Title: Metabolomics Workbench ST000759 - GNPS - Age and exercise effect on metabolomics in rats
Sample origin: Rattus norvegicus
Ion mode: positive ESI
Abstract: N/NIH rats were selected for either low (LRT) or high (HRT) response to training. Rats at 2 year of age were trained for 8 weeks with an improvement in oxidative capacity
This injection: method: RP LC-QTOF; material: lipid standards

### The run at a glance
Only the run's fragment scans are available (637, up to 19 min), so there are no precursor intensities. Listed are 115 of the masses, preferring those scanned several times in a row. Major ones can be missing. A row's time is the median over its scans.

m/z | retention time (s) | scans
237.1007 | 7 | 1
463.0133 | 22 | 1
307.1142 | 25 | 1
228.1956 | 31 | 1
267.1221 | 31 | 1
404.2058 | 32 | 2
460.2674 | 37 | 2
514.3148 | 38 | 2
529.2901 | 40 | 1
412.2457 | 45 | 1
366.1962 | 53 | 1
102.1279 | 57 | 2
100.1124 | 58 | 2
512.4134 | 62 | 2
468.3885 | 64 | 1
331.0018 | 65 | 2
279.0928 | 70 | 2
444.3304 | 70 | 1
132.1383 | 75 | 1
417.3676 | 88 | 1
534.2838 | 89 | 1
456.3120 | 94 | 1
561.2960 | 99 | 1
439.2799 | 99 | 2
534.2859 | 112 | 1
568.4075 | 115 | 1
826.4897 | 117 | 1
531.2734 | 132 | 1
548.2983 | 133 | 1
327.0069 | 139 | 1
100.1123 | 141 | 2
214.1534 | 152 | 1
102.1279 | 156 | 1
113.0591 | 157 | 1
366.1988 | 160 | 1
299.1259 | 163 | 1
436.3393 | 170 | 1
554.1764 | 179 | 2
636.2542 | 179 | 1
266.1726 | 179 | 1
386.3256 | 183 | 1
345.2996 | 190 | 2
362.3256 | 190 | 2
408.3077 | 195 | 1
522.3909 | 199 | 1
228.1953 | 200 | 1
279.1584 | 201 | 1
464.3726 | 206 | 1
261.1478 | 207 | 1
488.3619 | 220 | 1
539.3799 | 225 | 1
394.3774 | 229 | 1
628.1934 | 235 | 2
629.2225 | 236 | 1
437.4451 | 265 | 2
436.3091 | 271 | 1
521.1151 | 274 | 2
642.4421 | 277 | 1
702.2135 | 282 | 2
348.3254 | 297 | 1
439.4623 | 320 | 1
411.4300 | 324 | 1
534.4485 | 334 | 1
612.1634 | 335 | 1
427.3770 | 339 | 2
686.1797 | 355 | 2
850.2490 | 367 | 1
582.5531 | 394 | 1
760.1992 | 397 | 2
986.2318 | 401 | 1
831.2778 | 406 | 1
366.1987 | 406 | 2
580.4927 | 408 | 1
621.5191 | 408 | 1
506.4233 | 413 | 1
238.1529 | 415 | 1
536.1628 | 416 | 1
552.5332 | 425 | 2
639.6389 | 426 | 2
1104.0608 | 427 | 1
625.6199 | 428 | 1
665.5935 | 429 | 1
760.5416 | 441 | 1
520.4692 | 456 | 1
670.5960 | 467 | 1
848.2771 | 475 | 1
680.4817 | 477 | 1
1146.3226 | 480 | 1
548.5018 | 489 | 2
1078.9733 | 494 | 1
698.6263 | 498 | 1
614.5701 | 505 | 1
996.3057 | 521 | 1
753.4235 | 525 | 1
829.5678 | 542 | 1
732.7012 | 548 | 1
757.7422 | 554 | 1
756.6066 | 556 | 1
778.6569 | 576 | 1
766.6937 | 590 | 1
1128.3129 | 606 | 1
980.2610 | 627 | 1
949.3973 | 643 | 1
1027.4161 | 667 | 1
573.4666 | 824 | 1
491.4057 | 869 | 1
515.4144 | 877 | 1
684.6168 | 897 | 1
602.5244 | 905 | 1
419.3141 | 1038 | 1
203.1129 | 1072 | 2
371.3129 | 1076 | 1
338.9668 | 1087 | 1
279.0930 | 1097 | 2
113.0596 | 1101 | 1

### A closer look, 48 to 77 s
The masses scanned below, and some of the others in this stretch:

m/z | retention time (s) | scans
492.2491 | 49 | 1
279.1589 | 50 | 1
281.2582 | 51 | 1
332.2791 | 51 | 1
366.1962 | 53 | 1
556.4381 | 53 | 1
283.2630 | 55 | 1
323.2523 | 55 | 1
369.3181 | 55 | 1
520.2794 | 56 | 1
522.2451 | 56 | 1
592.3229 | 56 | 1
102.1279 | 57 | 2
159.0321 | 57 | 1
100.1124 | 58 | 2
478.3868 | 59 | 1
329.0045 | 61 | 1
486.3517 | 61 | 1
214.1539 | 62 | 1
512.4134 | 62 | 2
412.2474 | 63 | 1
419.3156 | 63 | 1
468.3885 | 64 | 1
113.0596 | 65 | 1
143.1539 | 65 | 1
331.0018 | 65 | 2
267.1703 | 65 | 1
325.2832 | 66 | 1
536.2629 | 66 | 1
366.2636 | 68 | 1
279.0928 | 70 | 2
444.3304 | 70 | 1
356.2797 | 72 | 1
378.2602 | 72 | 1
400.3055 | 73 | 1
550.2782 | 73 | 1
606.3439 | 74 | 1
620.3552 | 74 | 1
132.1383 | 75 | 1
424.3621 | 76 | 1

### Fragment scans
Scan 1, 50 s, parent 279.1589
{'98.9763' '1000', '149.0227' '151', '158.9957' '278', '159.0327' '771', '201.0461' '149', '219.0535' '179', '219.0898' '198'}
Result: Likely calcium adduct ion: CaC10H27N2O4+.

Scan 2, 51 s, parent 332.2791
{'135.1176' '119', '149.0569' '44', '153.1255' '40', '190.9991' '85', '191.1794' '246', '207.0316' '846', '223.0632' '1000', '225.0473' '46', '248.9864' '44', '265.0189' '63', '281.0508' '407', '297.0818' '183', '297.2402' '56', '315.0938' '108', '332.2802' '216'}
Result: Reads as siloxane background ion.

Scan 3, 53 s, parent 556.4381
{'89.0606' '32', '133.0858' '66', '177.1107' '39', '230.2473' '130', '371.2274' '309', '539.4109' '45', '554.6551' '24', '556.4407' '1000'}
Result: Ion formula C28H62NO9+; adduct and structure open. Class: Organooxygen compounds.
Peak formulas, by exact mass:
- 556.4407: C28H62NO9+ precursor
- 371.2274: C16H35O9+
- 230.2473: C14H32NO+
- 133.0858: C6H13O3+
- 89.0606: C4H9O2+

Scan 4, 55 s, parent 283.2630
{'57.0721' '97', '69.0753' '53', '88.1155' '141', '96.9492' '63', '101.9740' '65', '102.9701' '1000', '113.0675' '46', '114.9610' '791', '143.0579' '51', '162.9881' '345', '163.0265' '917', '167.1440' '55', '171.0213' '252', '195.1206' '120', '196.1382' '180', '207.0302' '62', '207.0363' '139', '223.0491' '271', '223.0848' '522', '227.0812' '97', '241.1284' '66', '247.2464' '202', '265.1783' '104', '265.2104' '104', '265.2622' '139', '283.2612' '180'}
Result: Best ion formula, uncertain: C18H35O2+. A better scan would help confirm this. Some main peaks are unassigned, so the spectrum may be mixed.

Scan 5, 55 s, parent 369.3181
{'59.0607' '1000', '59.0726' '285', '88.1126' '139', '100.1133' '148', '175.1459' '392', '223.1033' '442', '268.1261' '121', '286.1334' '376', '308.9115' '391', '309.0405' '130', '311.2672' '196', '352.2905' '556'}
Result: Low-mass fragments fit 100.1133 C6H14N+, 88.1126 C5H14N+, 59.0607 C2H7N2+. No formula scored well. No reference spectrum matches.

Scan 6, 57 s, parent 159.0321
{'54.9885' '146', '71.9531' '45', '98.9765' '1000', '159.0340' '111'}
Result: Reads as inorganic or metal-containing ion.

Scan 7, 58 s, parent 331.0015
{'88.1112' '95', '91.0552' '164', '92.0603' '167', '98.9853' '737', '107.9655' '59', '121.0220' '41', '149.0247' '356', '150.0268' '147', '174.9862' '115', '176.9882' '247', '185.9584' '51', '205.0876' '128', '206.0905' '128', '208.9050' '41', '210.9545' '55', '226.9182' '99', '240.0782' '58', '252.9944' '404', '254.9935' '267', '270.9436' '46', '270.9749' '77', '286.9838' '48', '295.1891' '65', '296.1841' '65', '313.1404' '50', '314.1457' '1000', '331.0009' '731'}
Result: Low-mass fragments fit 91.0552 C7H7+, 88.1112 C5H14N+. Commonly read as 91.0552 (benzyl or tropylium), though other structures fit. No formula scored well. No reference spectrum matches.

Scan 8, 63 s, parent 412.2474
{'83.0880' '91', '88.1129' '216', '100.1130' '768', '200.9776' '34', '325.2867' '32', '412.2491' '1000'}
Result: Low-mass fragments fit 100.1130 C6H14N+, 88.1129 C5H14N+. Ranked ion formulas (unconfirmed): C25H34NO4+, score 0.46. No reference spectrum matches.

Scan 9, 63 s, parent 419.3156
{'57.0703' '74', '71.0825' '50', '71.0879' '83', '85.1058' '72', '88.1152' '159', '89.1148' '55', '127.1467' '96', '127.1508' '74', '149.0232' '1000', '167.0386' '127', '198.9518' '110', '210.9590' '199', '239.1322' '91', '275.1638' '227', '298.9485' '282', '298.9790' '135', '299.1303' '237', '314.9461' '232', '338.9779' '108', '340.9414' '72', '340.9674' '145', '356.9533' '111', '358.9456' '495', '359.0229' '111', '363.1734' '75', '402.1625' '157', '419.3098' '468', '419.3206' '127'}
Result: Best ion formula, uncertain: C26H43O4+.

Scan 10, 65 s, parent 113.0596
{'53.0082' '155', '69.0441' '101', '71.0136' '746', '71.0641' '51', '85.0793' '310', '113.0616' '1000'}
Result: Mass differences fit C3H6 to 71.0136. Low-mass fragments fit 71.0136 C3H3O2+, 69.0441 C3H5N2+. No formula scored well. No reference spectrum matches.

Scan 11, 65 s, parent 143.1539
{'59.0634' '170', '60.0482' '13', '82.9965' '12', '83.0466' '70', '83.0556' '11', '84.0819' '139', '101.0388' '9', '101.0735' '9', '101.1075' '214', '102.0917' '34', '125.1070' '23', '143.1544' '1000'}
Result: C8H19N2+; most likely C8H18N2 as [M+H]+. No structure assigned. Class: Organonitrogen compounds.
Peak formulas, by exact mass:
- 143.1544: C8H19N2+ precursor
- 101.1075: C5H13N2+ loss of C3H6
- 84.0819: C5H10N+ loss of C3H9N
Chance of each structure for C8H18N2 [M+H]+:
- N,N'-di(propan-2-yl)ethene-1,2-diamine, CC(C)NC=CNC(C)C, p=0.06
- N,N'-di(propan-2-yl)ethanimidamide, CC(=NC(C)C)NC(C)C, p=0.06
- not listed, p=0.88

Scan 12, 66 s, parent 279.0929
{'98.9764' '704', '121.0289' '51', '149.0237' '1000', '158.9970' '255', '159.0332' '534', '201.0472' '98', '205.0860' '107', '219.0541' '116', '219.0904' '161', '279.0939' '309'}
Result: Ion formula C18H16OP+; adduct and structure open. Some main peaks are unassigned, so the spectrum may be mixed.

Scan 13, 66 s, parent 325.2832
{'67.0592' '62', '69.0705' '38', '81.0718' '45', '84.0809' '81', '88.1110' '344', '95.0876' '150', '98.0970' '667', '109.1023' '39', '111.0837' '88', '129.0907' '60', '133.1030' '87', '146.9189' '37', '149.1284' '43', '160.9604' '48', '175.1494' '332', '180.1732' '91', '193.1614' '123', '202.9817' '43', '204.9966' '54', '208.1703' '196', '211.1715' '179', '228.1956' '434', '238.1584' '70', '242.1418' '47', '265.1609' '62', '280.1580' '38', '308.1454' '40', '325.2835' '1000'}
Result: Best ion formula, uncertain: C19H37N2O2+. A better scan would help confirm this.
Peak formulas, by exact mass:
- 325.2835: C19H37N2O2+ precursor
- 228.1956: C13H26NO2+ loss of C6H11N
- 208.1703: C13H22NO+
- 175.1494: C13H19+
- 149.1284: C6H17N2O2+
- 129.0907: C7H13O2+
- 109.1023: C8H13+
- 98.0970: C6H12N+
- 84.0809: C5H10N+
- 69.0705: C5H9+

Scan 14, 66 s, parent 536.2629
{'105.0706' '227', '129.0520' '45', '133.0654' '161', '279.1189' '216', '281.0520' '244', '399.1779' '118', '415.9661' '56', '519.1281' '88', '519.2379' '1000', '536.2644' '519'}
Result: Mass differences fit NH3 to 519.2379. Low-mass fragments fit 105.0706 C8H9+. No formula scored well. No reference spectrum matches.

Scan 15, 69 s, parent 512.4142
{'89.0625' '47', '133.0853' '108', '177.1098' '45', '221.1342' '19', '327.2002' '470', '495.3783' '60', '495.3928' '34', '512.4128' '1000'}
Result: C26H58NO8+; most likely C26H54O8 as [M+NH4]+. No structure assigned. Class: Organooxygen compounds.
Peak formulas, by exact mass:
- 512.4128: C26H58NO8+ precursor
- 495.3928: C26H55O8+ loss of NH3
- 327.2002: C14H31O8+
- 133.0853: C6H13O3+
Chance of each structure for C26H54O8 [M+NH4]+:
- Dodecylheptaglycol, CCCCCCCCCCCCOCCOCCOCCOCCOCCOCCOCCO, p=0.14
- CCCCCCCCCCC(C)OCCOCCOCCOCCOCCOCCOCCO (in silico), p=0.07
- CCCCCCCC(CCCC)OCCOCCOCCOCCOCCOCCOCCO, p=0.06
- not listed, p=0.73

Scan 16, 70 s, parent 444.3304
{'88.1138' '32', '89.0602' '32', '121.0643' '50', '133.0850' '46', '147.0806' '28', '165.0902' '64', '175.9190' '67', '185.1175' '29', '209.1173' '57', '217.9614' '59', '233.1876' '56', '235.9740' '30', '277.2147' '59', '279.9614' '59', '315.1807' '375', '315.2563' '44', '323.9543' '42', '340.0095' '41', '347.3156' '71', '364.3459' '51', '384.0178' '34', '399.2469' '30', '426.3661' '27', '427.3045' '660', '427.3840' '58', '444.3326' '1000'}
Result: [M+NH4]+ of C24H42O6, probably CC(C)(C)CC(C)(C)c1ccc(OCCOCCOCCOCCOCCO)cc1.
Peak formulas, by exact mass:
- 444.3326: C24H46NO6+ precursor
- 427.3045: C24H43O6+ loss of NH3
- 347.3156: C20H43O4+ loss of C4H3NO2
- 315.1807: C16H27O6+ from *c1ccc(OCCOCCOCCOCCOCCO)cc1
- 209.1173: C12H17O3+
- 185.1175: C10H17O3+
- 165.0902: C10H13O2+
- 147.0806: C10H11O+
- 121.0643: C8H9O+
Chance of each structure for C24H42O6 [M+NH4]+:
- CC(C)(C)CC(C)(C)c1ccc(OCCOCCOCCOCCOCCO)cc1, p=0.71
- not listed, p=0.29

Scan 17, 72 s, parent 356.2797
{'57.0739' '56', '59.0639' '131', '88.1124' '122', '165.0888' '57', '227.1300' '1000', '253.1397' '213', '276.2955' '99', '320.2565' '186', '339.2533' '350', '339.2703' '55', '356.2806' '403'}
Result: Mass differences fit NH3 to 339.2533. Low-mass fragments fit 88.1124 C5H14N+. No formula scored well. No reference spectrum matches.

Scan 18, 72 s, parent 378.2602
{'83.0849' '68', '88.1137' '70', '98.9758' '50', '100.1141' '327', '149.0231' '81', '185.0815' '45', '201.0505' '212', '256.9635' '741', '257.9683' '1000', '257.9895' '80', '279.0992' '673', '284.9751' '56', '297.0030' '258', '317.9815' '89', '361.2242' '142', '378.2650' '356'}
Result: Best ion formula, uncertain: C22H36NO4+. A better scan would help confirm this. Some main peaks are unassigned, so the spectrum may be mixed.

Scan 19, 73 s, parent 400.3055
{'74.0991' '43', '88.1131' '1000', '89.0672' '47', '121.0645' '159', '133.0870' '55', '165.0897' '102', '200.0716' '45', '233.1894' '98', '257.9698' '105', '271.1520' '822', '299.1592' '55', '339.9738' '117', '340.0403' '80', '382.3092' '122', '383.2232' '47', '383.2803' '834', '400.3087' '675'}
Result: Best ion formula, uncertain: C22H42NO5+. This spectrum alone may not be enough to confirm it.
Peak formulas, by exact mass:
- 400.3087: C22H42NO5+ precursor
- 383.2803: C22H39O5+ loss of NH3
- 121.0645: C8H9O+

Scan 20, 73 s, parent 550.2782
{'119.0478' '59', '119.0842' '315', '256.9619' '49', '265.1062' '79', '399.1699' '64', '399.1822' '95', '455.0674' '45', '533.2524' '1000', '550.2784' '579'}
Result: Best ion formula, uncertain: C32H40NO7+.
Peak formulas, by exact mass:
- 550.2784: C32H40NO7+ precursor
- 533.2524: C32H37O7+ loss of NH3
- 399.1822: C23H27O6+
- 265.1062: C14H17O5+

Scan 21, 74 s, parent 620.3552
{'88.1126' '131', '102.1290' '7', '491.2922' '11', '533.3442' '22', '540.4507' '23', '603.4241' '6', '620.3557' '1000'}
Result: Low-mass fragments fit 102.1290 C6H16N+, 88.1126 C5H14N+. Ranked ion formulas (unconfirmed): C30H55NO10P+, score 0.08. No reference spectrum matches.

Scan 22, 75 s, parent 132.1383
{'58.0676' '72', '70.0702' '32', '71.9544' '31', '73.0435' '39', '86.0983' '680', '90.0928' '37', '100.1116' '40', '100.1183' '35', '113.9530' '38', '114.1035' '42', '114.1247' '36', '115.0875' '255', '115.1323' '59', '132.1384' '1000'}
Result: Best ion formula, uncertain: C7H18NO+. This spectrum alone may not be enough to confirm it.

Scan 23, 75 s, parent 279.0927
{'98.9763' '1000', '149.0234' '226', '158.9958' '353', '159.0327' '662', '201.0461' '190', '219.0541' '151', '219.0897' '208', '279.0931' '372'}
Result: Reads as metal adduct ion.

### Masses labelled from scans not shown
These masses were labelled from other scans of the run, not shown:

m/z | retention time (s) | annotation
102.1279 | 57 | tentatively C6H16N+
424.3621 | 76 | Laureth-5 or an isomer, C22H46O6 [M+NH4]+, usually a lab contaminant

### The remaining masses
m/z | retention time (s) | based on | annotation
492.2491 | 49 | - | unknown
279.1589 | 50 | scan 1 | probably a calcium adduct ion
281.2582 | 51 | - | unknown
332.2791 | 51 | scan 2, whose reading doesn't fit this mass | unknown
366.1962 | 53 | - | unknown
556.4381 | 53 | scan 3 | C28H62NO9+
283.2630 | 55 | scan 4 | tentatively C18H35O2+ (the spectrum may be mixed)
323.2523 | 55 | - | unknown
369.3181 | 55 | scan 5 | unknown
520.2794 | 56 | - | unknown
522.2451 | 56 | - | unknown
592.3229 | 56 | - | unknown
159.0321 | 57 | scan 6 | probably an inorganic or metal-containing ion
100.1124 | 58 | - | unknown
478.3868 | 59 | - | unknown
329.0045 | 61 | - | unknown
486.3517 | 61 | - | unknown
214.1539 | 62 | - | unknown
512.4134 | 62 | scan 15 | probably C26H54O8 [M+NH4]+
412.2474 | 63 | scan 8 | unknown
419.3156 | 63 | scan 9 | tentatively C26H43O4+
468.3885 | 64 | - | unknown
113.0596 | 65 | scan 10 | unknown
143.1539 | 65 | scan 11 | probably C8H18N2 [M+H]+
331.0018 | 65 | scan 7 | unknown
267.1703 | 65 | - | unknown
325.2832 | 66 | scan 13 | tentatively C19H37N2O2+
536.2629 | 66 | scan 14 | unknown
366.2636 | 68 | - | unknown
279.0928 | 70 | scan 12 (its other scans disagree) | probably C18H16OP+ (the spectrum may be mixed)
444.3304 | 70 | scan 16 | likely CC(C)(C)CC(C)(C)c1ccc(OCCOCCOCCOCCOCCO)cc1, C24H42O6 [M+NH4]+, usually a lab contaminant
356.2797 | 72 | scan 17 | unknown
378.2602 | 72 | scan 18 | tentatively C22H36NO4+ (the spectrum may be mixed)
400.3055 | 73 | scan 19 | tentatively C22H42NO5+
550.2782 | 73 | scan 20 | tentatively C32H40NO7+
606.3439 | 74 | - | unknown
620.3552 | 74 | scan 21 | unknown
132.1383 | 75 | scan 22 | tentatively C7H18NO+